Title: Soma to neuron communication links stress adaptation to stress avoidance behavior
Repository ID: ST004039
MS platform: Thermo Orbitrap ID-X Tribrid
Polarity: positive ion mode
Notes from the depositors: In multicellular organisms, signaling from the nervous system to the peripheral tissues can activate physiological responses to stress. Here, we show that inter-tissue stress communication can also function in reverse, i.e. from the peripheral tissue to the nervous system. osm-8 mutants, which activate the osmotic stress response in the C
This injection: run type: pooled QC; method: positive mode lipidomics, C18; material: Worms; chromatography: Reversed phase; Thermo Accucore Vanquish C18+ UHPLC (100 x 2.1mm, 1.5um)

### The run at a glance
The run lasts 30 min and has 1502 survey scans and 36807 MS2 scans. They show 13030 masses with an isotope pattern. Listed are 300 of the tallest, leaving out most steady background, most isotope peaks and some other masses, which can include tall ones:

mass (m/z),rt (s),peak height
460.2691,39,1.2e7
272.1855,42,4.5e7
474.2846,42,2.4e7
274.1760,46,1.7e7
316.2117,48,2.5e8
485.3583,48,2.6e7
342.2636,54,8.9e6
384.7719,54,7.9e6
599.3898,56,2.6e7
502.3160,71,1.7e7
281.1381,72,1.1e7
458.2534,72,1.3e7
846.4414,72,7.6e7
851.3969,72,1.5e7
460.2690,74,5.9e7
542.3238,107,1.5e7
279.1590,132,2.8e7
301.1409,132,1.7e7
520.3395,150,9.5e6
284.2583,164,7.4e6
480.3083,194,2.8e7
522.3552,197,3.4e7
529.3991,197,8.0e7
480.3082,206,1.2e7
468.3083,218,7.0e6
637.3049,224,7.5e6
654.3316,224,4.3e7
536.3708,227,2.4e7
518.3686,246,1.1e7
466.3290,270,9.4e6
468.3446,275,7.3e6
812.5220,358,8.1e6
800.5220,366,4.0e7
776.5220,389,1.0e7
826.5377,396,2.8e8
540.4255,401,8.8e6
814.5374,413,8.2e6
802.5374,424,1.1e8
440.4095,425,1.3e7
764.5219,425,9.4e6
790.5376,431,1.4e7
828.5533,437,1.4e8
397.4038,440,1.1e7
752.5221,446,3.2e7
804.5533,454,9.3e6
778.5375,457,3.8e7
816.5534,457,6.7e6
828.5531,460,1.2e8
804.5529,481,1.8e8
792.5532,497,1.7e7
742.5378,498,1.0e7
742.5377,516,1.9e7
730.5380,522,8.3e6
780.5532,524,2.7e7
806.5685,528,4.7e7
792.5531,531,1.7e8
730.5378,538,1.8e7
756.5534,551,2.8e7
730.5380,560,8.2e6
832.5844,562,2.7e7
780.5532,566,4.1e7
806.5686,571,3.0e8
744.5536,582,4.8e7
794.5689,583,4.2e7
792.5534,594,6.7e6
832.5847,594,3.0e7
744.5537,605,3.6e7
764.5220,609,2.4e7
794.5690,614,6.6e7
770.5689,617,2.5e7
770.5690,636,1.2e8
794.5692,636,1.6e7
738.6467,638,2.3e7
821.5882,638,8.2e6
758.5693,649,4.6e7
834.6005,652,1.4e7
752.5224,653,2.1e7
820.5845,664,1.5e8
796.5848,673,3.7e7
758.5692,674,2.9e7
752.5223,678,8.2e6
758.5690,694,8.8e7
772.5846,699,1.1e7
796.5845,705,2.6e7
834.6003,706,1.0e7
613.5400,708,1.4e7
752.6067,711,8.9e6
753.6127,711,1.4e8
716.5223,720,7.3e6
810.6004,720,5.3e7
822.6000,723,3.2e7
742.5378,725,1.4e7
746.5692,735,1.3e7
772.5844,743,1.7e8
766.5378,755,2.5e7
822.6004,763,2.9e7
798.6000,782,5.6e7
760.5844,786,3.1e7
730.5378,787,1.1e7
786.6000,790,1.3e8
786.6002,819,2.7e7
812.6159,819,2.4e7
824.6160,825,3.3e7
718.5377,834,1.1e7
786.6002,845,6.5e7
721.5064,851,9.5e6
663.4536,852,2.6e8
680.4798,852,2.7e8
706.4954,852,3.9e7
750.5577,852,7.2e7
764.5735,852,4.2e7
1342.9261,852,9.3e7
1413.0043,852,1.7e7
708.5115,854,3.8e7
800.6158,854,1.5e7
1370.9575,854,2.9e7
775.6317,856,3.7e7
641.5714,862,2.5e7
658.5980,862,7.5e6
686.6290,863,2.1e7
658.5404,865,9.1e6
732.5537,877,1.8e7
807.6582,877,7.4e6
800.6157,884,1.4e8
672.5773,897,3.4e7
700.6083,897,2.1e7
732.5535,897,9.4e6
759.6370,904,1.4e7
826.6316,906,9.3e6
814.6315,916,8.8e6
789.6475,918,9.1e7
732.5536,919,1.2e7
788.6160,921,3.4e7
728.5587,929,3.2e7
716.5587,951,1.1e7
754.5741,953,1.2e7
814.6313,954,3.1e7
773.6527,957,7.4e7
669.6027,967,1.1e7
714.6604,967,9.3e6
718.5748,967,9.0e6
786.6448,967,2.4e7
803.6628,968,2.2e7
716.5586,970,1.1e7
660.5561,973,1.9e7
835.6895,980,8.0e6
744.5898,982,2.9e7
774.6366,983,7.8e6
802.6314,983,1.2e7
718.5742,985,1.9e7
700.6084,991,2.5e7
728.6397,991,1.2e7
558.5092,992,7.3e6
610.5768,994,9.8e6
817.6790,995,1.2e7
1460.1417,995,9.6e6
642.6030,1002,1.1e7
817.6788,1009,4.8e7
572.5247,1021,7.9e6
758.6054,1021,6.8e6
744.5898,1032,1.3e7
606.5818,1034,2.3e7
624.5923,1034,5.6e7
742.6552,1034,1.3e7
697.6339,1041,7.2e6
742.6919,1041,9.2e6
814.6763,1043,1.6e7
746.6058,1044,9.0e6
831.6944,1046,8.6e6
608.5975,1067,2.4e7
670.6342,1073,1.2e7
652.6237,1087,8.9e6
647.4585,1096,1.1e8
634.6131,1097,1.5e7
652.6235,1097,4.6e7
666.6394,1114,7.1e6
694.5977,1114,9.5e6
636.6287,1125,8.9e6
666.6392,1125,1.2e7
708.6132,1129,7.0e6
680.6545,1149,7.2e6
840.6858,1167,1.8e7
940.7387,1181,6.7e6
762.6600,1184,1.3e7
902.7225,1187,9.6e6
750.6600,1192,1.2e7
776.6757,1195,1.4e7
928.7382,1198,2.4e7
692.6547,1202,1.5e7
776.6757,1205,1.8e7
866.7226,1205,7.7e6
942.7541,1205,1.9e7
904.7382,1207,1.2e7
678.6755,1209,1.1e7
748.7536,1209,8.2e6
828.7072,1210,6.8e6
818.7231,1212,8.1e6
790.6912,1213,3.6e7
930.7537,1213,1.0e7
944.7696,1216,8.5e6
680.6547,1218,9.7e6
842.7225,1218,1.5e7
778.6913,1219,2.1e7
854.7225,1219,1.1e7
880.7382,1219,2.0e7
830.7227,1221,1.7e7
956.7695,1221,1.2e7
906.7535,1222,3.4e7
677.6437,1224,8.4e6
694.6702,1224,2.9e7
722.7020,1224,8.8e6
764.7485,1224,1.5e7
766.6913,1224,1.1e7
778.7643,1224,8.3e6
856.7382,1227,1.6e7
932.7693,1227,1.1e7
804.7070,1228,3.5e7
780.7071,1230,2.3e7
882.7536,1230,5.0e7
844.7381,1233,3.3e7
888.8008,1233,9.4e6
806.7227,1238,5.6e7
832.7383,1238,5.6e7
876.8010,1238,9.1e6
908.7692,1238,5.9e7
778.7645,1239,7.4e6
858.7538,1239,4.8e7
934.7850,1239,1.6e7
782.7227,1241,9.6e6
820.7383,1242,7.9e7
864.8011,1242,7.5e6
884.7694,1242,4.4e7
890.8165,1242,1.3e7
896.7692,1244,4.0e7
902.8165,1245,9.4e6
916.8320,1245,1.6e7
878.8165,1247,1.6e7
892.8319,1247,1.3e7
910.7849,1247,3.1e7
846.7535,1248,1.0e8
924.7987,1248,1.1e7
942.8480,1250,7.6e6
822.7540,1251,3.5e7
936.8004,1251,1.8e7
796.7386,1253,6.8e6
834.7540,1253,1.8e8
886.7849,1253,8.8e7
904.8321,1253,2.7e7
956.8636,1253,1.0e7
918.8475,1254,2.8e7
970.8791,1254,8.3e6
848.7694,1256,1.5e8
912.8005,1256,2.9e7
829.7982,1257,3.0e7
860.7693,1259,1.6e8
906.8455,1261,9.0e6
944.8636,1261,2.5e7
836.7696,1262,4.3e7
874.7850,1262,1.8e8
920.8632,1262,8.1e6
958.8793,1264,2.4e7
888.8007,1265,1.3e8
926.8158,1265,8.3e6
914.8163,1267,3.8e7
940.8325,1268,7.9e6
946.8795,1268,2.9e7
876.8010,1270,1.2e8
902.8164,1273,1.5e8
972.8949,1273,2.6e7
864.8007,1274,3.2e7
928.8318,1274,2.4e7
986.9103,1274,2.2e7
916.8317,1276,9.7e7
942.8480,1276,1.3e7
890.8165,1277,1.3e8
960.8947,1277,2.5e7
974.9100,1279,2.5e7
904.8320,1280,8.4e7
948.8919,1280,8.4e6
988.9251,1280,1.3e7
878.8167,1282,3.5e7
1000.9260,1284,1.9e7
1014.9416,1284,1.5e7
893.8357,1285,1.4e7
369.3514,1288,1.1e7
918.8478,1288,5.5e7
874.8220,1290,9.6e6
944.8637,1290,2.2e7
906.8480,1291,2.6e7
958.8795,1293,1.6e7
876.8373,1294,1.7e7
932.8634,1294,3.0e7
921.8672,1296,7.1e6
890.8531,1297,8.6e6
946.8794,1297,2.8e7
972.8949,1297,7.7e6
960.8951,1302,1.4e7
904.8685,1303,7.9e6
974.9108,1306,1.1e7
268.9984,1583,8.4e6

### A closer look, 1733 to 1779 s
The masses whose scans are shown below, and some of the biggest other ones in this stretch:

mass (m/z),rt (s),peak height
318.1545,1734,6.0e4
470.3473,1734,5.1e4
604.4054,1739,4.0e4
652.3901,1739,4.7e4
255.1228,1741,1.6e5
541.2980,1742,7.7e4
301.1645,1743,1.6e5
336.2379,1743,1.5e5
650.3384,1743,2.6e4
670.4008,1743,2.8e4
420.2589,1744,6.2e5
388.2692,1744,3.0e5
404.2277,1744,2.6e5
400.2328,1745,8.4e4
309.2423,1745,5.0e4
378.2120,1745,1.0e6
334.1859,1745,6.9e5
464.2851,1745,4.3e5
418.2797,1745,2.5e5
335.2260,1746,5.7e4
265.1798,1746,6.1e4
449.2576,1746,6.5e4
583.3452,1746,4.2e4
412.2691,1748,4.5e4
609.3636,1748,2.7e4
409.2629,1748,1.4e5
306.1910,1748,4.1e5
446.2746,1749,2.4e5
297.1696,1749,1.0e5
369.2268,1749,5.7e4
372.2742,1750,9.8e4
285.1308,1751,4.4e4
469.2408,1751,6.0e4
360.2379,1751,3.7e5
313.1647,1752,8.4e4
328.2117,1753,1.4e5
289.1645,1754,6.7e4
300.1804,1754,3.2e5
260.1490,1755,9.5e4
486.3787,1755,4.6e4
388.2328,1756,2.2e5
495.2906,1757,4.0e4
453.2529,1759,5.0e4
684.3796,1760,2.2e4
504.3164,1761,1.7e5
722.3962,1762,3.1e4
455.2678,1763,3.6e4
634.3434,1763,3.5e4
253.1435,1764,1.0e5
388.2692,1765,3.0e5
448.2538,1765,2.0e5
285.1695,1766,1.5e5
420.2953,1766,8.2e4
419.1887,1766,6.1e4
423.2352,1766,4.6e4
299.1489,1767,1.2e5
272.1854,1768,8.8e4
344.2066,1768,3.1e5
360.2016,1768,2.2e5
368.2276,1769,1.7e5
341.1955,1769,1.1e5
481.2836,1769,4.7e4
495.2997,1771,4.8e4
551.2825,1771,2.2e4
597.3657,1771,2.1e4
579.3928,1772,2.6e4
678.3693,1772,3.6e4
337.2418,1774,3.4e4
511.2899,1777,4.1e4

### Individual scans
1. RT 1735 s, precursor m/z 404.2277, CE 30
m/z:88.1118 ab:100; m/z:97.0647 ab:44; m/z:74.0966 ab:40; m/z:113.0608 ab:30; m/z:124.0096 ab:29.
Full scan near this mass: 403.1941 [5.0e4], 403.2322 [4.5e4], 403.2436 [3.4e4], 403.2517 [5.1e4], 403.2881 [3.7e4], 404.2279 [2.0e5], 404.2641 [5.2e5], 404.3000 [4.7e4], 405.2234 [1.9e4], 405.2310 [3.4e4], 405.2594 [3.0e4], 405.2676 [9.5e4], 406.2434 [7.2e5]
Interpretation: Ion formula probably C19H34NO8+. This scan alone may not settle the call. Estimated probability 0.87. The spectrum may be mixed.
Annotated peaks: 74.0966 C4H12N+; 88.1118 C5H14N+; 97.0647 C6H9O+

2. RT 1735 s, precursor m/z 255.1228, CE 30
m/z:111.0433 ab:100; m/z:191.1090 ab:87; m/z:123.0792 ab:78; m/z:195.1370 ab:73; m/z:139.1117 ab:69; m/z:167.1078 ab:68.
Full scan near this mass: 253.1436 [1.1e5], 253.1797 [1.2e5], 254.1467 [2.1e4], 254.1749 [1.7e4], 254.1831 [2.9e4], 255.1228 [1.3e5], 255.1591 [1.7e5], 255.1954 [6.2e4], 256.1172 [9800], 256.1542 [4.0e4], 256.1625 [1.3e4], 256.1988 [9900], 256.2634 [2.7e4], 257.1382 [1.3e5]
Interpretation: Ion formula probably C13H19O5+. This scan alone may not settle the call. Estimated probability 0.71. The spectrum may be mixed.
Annotated peaks: 111.0433 C6H7O2+; 139.1117 C9H15O+

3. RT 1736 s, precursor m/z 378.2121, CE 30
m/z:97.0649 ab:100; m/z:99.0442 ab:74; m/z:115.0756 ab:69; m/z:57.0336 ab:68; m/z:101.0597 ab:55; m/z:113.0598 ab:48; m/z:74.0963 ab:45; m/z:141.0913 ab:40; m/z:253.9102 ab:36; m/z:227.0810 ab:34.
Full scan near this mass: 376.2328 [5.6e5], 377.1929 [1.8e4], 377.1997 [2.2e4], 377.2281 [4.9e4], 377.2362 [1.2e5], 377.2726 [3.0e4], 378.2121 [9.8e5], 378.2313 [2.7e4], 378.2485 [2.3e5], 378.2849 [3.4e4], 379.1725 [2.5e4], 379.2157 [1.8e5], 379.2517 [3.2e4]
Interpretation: Ion formula probably C17H32NO8+. This scan alone may not settle the call. Estimated probability 0.89.
Annotated peaks: 57.0336 C3H5O+; 97.0649 C6H9O+; 99.0442 C5H7O2+; 101.0597 C5H9O2+; 113.0598 C6H9O2+; 115.0756 C6H11O2+; 141.0913 C8H13O2+

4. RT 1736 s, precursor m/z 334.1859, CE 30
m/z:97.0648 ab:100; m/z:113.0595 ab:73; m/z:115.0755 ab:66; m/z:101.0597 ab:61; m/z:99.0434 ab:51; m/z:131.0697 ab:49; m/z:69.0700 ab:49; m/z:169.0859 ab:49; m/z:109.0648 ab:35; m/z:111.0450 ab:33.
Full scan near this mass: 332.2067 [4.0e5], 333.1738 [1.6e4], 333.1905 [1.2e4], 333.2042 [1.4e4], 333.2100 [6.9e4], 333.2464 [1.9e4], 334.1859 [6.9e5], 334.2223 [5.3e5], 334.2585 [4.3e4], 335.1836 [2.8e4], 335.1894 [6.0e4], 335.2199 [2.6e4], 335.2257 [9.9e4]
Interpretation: The ion is C15H28NO7+. This scan alone may not settle the call. Estimated probability 0.95.
Annotated peaks: 69.0700 C5H9+; 97.0648 C6H9O+; 99.0434 C5H7O2+; 101.0597 C5H9O2+; 109.0648 C7H9O+; 113.0595 C6H9O2+; 115.0755 C6H11O2+; 131.0697 C6H11O3+; 169.0859 C9H13O3+

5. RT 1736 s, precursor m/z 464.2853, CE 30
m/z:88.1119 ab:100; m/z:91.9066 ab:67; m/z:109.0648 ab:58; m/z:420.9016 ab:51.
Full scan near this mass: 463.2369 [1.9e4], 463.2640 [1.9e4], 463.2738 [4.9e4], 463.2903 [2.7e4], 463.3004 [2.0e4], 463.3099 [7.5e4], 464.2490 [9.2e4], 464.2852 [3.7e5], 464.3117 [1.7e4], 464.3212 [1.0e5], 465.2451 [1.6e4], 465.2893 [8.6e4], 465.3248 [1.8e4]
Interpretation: Ion formula probably C22H42NO9+. This scan alone may not settle the call. Estimated probability 0.74.
Annotated peaks: 109.0648 C7H9O+

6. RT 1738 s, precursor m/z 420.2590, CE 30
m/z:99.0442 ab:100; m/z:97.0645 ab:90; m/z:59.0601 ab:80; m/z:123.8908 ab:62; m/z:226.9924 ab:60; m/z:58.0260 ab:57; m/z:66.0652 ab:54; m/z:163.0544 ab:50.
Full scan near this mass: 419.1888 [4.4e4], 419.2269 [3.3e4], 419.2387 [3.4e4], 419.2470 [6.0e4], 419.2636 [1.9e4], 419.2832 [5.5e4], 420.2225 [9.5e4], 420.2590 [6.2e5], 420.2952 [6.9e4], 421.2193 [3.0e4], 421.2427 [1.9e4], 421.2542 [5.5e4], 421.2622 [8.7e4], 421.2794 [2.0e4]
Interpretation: Ion formula probably C20H38NO8+. This scan alone may not settle the call. Much of the strong signal is not assigned to this ion.

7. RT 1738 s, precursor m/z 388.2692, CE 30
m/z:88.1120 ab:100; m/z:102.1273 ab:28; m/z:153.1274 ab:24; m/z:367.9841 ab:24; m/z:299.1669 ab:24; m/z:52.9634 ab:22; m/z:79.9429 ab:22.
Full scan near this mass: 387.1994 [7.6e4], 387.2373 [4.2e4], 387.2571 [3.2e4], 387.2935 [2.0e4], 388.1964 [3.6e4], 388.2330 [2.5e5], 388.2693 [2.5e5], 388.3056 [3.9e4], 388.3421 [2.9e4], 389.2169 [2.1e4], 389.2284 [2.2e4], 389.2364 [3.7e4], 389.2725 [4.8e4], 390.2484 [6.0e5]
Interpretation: Ion formula probably C20H38NO6+. Estimated probability 0.78. The spectrum may be mixed.
Annotated peaks: 88.1120 C5H14N+; 102.1273 C6H16N+; 153.1274 C10H17O+

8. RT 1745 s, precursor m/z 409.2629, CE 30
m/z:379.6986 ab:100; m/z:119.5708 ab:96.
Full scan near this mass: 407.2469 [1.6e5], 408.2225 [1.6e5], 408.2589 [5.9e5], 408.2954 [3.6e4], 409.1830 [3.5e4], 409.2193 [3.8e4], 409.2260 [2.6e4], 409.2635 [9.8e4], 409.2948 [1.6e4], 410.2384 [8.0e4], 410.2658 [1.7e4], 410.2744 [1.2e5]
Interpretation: Ion formula probably C19H38NO8+. The selected precursor is its M+1 isotope peak. The spectrum may be mixed.

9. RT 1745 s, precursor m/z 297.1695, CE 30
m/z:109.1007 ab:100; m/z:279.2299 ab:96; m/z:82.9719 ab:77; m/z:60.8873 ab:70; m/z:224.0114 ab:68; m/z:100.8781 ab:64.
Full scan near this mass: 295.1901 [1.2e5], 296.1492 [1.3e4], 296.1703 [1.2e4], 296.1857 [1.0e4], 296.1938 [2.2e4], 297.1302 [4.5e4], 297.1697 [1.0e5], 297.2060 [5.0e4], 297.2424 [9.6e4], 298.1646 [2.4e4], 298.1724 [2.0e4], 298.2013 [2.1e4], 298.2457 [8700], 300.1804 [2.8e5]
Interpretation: Ion formula probably C16H25O5+. This scan alone may not settle the call. Much of the strong signal is not assigned to this ion. The spectrum may be mixed.

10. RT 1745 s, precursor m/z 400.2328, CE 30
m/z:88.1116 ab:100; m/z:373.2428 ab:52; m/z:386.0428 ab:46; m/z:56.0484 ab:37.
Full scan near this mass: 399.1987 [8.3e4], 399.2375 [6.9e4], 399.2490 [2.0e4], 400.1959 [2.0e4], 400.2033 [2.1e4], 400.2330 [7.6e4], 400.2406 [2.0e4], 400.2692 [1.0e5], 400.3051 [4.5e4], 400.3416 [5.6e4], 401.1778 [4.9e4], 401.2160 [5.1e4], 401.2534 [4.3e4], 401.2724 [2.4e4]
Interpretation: Ion formula probably C20H34NO7+. This scan alone may not settle the call. Estimated probability 0.75. The spectrum may be mixed.
Annotated peaks: 56.0484 C3H6N+; 88.1116 C5H14N+
Candidates for C20H33NO7 [M+H]+, with the chance of each: candoxatrilat, COCCOCC(CC1(C(=O)NC2CCC(C(=O)O)CC2)CCCC1)C(=O)O 19%; none of these 81%

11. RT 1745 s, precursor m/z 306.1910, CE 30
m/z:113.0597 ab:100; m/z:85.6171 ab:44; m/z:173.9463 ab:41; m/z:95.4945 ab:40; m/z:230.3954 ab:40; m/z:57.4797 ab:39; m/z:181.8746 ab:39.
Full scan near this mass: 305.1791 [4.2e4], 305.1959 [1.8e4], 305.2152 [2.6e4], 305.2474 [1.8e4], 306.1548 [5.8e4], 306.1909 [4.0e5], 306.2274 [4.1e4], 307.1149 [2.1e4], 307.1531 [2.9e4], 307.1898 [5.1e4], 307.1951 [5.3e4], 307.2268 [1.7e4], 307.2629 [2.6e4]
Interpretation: Ion formula probably C14H28NO6+. Much of the strong signal is not assigned to this ion.

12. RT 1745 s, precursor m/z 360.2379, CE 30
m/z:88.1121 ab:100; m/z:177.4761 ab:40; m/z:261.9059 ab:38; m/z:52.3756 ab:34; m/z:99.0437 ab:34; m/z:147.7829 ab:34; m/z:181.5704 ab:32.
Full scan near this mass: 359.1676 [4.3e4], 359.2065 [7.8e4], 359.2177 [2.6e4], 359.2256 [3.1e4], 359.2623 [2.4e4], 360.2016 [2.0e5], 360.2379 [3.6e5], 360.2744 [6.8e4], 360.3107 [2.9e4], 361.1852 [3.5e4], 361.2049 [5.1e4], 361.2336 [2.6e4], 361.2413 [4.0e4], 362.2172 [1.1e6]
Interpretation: Ion formula probably C18H34NO6+. Much of the strong signal is not assigned to this ion.

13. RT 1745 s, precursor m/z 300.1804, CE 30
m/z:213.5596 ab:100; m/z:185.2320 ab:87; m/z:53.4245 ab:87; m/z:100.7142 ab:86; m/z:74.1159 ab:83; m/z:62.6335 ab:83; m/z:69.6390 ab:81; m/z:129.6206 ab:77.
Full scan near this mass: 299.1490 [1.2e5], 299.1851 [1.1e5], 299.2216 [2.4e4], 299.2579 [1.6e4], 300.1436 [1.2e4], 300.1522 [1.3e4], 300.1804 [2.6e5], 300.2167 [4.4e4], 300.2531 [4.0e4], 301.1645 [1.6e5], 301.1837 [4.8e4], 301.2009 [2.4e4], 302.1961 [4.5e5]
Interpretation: Ion formula probably C15H26NO5+. This scan alone may not settle the call. Much of the strong signal is not assigned to this ion.

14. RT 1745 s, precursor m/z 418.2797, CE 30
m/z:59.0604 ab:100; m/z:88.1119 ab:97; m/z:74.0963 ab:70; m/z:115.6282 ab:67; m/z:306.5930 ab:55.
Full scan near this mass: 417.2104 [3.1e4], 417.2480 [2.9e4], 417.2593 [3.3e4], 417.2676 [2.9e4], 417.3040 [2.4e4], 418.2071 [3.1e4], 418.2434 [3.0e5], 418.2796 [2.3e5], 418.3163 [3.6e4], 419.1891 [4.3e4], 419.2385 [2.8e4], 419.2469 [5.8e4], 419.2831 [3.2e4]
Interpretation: Ion formula probably C21H40NO7+. This scan alone may not settle the call. Much of the strong signal is not assigned to this ion. The spectrum may be mixed.

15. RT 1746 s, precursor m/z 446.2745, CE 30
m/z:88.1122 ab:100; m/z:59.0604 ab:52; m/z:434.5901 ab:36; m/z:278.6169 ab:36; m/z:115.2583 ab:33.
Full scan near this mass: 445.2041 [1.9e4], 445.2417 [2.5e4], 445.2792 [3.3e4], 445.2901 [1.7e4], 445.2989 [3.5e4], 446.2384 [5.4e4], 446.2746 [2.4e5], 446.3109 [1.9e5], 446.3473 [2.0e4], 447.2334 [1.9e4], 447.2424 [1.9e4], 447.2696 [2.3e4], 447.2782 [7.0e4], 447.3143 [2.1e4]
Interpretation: Ion formula probably C22H40NO8+. This scan alone may not settle the call. Much of the strong signal is not assigned to this ion. The spectrum may be mixed.

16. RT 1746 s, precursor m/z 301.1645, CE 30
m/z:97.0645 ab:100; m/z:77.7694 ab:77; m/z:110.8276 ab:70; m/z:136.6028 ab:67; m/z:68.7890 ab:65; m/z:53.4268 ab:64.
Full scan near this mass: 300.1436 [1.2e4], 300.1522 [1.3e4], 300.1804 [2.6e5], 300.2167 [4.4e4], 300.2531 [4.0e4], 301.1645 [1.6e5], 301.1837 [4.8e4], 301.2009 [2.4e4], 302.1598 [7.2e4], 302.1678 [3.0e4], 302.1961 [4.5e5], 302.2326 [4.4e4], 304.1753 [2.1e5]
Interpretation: The ion is C15H25O6+. This ion alone may not settle the call. Much of the strong signal is not assigned to this ion.

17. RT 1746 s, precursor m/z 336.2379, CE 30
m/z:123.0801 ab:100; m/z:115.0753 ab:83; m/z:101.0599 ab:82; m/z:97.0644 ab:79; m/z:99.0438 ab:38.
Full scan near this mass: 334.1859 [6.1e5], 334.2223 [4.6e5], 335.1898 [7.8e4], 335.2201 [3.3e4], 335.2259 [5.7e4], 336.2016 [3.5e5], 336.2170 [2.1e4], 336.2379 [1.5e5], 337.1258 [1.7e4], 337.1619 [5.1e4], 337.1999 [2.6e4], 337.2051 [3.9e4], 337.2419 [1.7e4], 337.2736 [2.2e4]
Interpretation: Ion formula probably C16H34NO6+. Estimated probability 0.84. The spectrum may be mixed.
Annotated peaks: 97.0644 C6H9O+; 99.0438 C5H7O2+; 101.0599 C5H9O2+; 115.0753 C6H11O2+; 123.0801 C8H11O+

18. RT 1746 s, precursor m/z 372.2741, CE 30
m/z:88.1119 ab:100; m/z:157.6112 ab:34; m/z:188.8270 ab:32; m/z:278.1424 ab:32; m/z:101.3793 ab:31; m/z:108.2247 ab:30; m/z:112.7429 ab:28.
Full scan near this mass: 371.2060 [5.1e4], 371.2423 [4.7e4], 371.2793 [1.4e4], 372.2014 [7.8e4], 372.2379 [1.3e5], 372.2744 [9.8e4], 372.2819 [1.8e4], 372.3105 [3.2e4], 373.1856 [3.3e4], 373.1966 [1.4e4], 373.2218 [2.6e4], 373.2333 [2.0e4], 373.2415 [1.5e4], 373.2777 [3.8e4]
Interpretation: The ion is C20H38NO5+. This scan alone may not settle the call. Much of the strong signal is not assigned to this ion. The spectrum may be mixed.

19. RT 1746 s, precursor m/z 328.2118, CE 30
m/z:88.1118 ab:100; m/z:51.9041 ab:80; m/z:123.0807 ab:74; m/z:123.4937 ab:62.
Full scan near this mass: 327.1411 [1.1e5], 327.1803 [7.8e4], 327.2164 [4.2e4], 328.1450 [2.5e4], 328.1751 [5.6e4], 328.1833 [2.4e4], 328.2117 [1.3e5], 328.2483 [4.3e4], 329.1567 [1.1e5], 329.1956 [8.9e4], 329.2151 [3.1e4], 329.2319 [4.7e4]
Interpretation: The ion is C17H30NO5+. This scan alone may not settle the call. Estimated probability 0.93. The spectrum may be mixed.
Annotated peaks: 88.1118 C5H14N+; 123.0807 C8H11O+

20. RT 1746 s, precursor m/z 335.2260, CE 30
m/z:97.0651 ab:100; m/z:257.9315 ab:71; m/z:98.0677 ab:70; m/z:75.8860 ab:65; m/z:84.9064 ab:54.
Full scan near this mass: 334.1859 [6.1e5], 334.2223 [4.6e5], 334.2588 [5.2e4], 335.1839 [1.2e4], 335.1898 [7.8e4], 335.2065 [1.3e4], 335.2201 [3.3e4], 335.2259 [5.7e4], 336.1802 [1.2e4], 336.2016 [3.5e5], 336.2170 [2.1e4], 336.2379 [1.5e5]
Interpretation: Ion formula probably C16H32NO6+. The selected precursor is its M+1 isotope peak. The spectrum may be mixed.

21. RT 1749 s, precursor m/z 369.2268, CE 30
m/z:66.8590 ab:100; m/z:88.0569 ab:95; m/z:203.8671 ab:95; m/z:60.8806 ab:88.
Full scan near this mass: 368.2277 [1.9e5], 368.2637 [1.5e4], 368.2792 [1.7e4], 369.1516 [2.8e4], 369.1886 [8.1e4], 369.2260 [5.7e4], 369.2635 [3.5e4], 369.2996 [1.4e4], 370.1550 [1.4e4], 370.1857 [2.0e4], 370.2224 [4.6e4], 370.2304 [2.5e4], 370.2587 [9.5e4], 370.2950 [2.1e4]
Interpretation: Ion formula probably C20H33O6+. This ion alone may not settle the call. Much of the strong signal is not assigned to this ion. The spectrum may be mixed.

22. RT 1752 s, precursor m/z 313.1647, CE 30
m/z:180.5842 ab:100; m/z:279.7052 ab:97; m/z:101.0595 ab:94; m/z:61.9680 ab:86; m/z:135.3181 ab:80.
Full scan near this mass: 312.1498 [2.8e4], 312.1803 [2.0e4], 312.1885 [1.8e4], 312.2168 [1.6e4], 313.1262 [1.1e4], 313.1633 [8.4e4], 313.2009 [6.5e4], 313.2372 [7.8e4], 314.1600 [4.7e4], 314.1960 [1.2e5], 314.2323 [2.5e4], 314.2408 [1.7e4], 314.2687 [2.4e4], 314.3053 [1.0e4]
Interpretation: Ion formula probably C16H25O6+. This ion alone may not settle the call. Much of the strong signal is not assigned to this ion. The spectrum may be mixed.

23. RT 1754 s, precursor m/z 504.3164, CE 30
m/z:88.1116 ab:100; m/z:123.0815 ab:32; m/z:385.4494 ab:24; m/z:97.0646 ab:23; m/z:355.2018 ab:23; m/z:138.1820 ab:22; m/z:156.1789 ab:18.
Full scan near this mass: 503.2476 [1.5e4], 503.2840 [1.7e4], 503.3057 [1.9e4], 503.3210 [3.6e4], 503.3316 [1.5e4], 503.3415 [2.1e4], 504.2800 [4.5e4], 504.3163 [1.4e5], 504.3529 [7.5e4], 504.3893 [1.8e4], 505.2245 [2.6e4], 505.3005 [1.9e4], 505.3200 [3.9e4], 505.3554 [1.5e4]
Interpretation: Low-mass fragments fit 97.0646 C6H9O+, 88.1116 C5H14N+.

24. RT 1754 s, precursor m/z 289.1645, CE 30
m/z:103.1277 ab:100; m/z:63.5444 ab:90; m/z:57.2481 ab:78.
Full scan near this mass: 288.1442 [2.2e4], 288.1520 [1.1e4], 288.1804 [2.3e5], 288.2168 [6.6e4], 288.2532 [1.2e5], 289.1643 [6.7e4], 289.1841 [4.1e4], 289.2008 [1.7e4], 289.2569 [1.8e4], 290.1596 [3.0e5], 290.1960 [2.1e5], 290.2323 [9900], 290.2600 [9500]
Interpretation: Ion formula probably C14H25O6+. This ion alone may not settle the call. Much of the strong signal is not assigned to this ion. The spectrum may be mixed.

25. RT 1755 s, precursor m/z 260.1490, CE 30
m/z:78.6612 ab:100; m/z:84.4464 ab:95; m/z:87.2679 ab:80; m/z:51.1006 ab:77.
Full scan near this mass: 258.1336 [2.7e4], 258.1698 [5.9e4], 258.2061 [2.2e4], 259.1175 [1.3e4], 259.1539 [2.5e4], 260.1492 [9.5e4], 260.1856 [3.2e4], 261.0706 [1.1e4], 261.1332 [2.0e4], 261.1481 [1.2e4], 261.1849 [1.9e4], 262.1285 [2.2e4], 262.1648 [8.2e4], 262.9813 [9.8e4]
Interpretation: The ion is C12H22NO5+. This scan alone may not settle the call. Much of the strong signal is not assigned to this ion.

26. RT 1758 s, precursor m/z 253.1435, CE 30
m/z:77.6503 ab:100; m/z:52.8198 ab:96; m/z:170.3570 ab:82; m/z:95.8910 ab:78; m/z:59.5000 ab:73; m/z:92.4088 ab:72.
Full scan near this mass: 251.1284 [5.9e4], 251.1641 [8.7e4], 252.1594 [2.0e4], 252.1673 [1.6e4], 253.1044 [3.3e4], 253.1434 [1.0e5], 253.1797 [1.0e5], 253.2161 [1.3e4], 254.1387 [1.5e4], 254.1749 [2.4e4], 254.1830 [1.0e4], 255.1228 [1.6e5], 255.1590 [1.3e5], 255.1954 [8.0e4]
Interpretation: Ion formula probably C14H21O4+. Possibly formed in the source. Much of the strong signal is not assigned to this ion. The spectrum may be mixed.

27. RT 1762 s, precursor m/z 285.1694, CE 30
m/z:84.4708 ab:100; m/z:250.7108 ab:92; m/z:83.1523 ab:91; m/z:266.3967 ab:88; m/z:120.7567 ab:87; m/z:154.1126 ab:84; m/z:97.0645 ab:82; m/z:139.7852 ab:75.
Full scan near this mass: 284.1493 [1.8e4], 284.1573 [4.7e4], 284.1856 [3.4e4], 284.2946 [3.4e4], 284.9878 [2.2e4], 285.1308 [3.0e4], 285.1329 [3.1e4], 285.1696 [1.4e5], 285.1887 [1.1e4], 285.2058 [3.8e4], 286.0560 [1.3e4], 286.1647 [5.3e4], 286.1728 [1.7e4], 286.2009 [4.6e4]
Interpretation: The ion is C15H25O5+. This ion alone may not settle the call. Much of the strong signal is not assigned to this ion.

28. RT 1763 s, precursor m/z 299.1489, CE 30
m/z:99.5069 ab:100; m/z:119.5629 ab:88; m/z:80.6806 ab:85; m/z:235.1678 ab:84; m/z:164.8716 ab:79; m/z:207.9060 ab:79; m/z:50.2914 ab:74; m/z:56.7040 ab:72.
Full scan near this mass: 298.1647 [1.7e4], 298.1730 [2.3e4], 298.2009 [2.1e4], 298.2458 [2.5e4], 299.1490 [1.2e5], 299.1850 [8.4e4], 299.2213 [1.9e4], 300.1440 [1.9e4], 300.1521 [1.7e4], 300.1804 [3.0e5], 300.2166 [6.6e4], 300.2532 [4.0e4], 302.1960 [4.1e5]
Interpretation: Ion formula probably C15H23O6+. This ion alone may not settle the call. Much of the strong signal is not assigned to this ion. The spectrum may be mixed.

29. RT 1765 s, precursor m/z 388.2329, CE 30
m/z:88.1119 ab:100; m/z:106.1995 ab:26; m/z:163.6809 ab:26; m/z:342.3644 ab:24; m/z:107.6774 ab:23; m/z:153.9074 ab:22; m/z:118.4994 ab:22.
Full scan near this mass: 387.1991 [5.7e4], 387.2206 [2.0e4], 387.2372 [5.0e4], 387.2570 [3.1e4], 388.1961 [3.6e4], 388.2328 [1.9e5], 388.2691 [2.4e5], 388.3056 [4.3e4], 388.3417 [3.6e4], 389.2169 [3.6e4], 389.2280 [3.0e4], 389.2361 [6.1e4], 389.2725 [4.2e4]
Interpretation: Ion formula probably C19H34NO7+. This scan alone may not settle the call. Much of the strong signal is not assigned to this ion. The spectrum may be mixed.

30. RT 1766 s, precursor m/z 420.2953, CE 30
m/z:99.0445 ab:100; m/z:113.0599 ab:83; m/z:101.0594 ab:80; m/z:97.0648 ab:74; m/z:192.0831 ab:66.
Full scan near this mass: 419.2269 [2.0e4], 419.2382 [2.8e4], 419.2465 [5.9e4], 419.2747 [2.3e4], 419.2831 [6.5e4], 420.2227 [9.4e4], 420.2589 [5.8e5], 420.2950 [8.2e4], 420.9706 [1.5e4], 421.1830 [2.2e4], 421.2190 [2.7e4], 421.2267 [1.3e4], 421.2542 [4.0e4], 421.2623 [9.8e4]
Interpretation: Ion formula probably C21H42NO7+. This scan alone may not settle the call. Estimated probability 0.83. The spectrum may be mixed.
Annotated peaks: 97.0648 C6H9O+; 99.0445 C5H7O2+; 101.0594 C5H9O2+; 113.0599 C6H9O2+

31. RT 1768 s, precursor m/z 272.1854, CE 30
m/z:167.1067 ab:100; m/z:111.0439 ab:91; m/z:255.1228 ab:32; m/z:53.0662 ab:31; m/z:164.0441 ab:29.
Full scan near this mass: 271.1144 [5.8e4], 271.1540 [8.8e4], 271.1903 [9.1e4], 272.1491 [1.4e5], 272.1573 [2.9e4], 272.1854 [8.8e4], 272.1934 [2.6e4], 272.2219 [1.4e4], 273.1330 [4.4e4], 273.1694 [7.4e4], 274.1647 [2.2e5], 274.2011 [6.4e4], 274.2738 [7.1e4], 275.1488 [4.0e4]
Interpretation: Ion formula probably C14H26NO4+. Estimated probability 0.77. The spectrum may be mixed.
Annotated peaks: 111.0439 C6H7O2+; 167.1067 C10H15O2+

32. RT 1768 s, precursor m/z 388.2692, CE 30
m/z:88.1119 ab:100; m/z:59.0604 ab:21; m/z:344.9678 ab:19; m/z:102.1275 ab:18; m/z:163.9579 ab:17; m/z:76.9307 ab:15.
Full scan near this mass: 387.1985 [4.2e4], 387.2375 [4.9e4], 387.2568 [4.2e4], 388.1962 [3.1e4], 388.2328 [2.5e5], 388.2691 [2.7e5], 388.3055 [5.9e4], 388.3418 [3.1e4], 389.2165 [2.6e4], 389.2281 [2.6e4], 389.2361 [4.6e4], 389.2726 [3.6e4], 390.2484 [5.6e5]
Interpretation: Ion formula probably C20H38NO6+. This scan alone may not settle the call. Estimated probability 0.77. The spectrum may be mixed.
Annotated peaks: 88.1119 C5H14N+; 102.1275 C6H16N+

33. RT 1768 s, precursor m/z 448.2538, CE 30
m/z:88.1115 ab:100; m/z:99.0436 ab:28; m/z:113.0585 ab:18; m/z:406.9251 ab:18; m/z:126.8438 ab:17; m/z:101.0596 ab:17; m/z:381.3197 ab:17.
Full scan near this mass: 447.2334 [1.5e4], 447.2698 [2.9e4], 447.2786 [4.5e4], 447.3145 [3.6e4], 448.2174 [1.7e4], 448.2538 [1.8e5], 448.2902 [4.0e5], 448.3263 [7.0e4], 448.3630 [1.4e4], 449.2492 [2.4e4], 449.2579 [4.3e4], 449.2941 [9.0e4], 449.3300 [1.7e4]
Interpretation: Ion formula probably C21H38NO9+. Estimated probability 0.57. The spectrum may be mixed.
Annotated peaks: 88.1115 C5H14N+; 99.0436 C5H7O2+; 101.0596 C5H9O2+; 113.0585 C6H9O2+

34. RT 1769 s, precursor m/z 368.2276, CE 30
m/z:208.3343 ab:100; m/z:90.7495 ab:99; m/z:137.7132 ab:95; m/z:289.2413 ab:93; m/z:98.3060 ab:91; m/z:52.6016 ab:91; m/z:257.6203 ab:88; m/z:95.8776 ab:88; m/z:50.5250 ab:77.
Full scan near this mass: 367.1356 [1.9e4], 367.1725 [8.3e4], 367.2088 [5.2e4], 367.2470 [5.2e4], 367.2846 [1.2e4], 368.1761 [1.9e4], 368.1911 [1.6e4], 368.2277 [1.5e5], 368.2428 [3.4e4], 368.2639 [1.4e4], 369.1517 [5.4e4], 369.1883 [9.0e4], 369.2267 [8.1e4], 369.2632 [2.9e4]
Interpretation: The ion is C16H34NO8+. This ion alone may not settle the call. Much of the strong signal is not assigned to this ion.

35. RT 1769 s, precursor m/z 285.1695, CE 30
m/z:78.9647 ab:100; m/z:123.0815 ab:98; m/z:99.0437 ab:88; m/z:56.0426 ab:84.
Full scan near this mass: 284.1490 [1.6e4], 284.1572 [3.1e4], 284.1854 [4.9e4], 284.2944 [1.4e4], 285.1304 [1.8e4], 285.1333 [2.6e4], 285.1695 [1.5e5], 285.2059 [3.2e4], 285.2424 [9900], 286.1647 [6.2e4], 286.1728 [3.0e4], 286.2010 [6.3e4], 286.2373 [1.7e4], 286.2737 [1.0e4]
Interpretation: The ion is C15H25O5+. This ion alone may not settle the call.

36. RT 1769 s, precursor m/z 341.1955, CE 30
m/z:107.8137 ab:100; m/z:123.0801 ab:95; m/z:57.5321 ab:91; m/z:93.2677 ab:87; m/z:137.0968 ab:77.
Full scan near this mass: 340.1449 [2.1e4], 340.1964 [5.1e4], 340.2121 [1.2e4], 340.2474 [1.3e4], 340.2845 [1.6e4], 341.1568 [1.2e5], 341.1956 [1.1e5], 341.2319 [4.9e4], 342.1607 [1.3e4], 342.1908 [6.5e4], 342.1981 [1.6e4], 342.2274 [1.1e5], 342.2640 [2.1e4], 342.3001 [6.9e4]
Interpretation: Ion formula probably C18H29O6+. This scan alone may not settle the call. The spectrum may be mixed.

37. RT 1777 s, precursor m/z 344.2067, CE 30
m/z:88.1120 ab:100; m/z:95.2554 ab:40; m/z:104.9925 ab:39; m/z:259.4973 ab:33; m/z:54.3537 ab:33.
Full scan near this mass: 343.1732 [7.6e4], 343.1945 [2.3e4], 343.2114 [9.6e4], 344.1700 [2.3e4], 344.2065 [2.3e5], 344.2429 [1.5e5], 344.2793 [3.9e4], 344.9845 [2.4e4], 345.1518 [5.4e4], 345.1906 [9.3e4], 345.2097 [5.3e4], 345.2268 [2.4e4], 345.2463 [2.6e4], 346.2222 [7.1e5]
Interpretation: Ion formula probably C17H30NO6+. This scan alone may not settle the call. Much of the strong signal is not assigned to this ion. The spectrum may be mixed.

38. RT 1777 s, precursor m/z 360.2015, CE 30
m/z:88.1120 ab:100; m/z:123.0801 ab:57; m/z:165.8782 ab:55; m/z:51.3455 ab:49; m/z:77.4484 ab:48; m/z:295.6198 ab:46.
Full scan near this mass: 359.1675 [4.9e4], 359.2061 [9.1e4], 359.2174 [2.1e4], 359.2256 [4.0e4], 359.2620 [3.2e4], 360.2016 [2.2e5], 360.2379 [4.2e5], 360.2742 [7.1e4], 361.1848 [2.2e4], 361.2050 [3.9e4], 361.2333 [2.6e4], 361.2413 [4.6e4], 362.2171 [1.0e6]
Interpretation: Ion formula probably C17H30NO7+. This scan alone may not settle the call. Much of the strong signal is not assigned to this ion. The spectrum may be mixed.

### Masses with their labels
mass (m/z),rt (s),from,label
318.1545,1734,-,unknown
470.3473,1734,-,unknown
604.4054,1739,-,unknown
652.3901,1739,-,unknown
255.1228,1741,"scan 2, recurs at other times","tentatively C13H19O5+ (the spectrum may be mixed) (perhaps background, or a peak's tail)"
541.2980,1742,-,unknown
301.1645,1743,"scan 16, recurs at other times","probably C15H25O6+ (the spectrum may be mixed) (perhaps background, or a peak's tail)"
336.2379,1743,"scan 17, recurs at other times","tentatively C16H34NO6+ (the spectrum may be mixed) (perhaps background, or a peak's tail)"
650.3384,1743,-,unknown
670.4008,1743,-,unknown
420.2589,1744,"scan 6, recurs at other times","tentatively C20H38NO8+ (the spectrum may be mixed) (perhaps background, or a peak's tail)"
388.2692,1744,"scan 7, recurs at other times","tentatively C20H38NO6+ (the spectrum may be mixed) (perhaps background, or a peak's tail)"
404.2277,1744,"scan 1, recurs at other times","tentatively C19H34NO8+ (the spectrum may be mixed) (perhaps background, or a peak's tail)"
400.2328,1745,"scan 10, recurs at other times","tentatively C20H34NO7+ (the spectrum may be mixed) (perhaps background, or a peak's tail)"
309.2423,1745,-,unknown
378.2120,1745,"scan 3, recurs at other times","tentatively C17H32NO8+ (perhaps background, or a peak's tail)"
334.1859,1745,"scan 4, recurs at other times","probably C15H28NO7+ (perhaps background, or a peak's tail)"
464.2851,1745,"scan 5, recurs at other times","tentatively C22H42NO9+ (perhaps background, or a peak's tail)"
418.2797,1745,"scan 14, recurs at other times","tentatively C21H40NO7+ (the spectrum may be mixed) (perhaps background, or a peak's tail)"
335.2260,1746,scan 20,perhaps an isotope peak of C16H32NO6+
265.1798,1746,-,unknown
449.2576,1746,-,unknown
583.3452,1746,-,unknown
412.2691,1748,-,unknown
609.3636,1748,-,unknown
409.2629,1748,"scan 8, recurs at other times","perhaps an isotope peak of C19H38NO8+ (perhaps background, or a peak's tail)"
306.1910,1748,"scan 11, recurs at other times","tentatively C14H28NO6+ (the spectrum may be mixed) (perhaps background, or a peak's tail)"
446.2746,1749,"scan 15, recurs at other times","tentatively C22H40NO8+ (the spectrum may be mixed) (perhaps background, or a peak's tail)"
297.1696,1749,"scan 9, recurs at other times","tentatively C16H25O5+ (the spectrum may be mixed) (perhaps background, or a peak's tail)"
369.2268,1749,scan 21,tentatively C20H33O6+ (the spectrum may be mixed)
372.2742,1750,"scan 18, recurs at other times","probably C20H38NO5+ (the spectrum may be mixed) (perhaps background, or a peak's tail)"
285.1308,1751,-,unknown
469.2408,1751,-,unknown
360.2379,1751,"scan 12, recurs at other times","tentatively C18H34NO6+ (the spectrum may be mixed) (perhaps background, or a peak's tail)"
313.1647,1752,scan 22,tentatively C16H25O6+ (the spectrum may be mixed)
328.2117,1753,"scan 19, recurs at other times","probably C17H30NO5+ (the spectrum may be mixed) (perhaps background, or a peak's tail)"
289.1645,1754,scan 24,tentatively C14H25O6+ (the spectrum may be mixed)
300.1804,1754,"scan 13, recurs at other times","tentatively C15H26NO5+ (the spectrum may be mixed) (perhaps background, or a peak's tail)"
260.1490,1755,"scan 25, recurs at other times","probably C12H22NO5+ (the spectrum may be mixed) (perhaps background, or a peak's tail)"
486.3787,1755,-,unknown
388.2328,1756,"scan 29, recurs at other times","tentatively C19H34NO7+ (the spectrum may be mixed) (perhaps background, or a peak's tail)"
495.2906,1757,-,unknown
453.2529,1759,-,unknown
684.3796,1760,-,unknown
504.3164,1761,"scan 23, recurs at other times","unknown (perhaps background, or a peak's tail)"
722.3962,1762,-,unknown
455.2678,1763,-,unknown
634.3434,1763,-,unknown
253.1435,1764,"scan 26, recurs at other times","tentatively C14H21O4+ (the spectrum may be mixed) (perhaps background, or a peak's tail)"
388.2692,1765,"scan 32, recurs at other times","tentatively C20H38NO6+ (the spectrum may be mixed) (perhaps background, or a peak's tail)"
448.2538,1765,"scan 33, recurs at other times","tentatively C21H38NO9+ (the spectrum may be mixed) (perhaps background, or a peak's tail)"
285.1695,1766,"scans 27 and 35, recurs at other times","probably C15H25O5+ (the spectrum may be mixed) (perhaps background, or a peak's tail)"
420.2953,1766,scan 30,tentatively C21H42NO7+ (the spectrum may be mixed)
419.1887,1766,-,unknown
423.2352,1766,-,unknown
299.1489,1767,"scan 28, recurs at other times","tentatively C15H23O6+ (the spectrum may be mixed) (perhaps background, or a peak's tail)"
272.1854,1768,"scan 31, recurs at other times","tentatively C14H26NO4+ (the spectrum may be mixed) (perhaps background, or a peak's tail)"
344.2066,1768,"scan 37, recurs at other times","tentatively C17H30NO6+ (the spectrum may be mixed) (perhaps background, or a peak's tail)"
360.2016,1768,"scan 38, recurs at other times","tentatively C17H30NO7+ (the spectrum may be mixed) (perhaps background, or a peak's tail)"
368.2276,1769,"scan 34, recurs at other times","probably C16H34NO8+ (the spectrum may be mixed) (perhaps background, or a peak's tail)"
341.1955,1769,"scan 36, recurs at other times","tentatively C18H29O6+ (the spectrum may be mixed) (perhaps background, or a peak's tail)"
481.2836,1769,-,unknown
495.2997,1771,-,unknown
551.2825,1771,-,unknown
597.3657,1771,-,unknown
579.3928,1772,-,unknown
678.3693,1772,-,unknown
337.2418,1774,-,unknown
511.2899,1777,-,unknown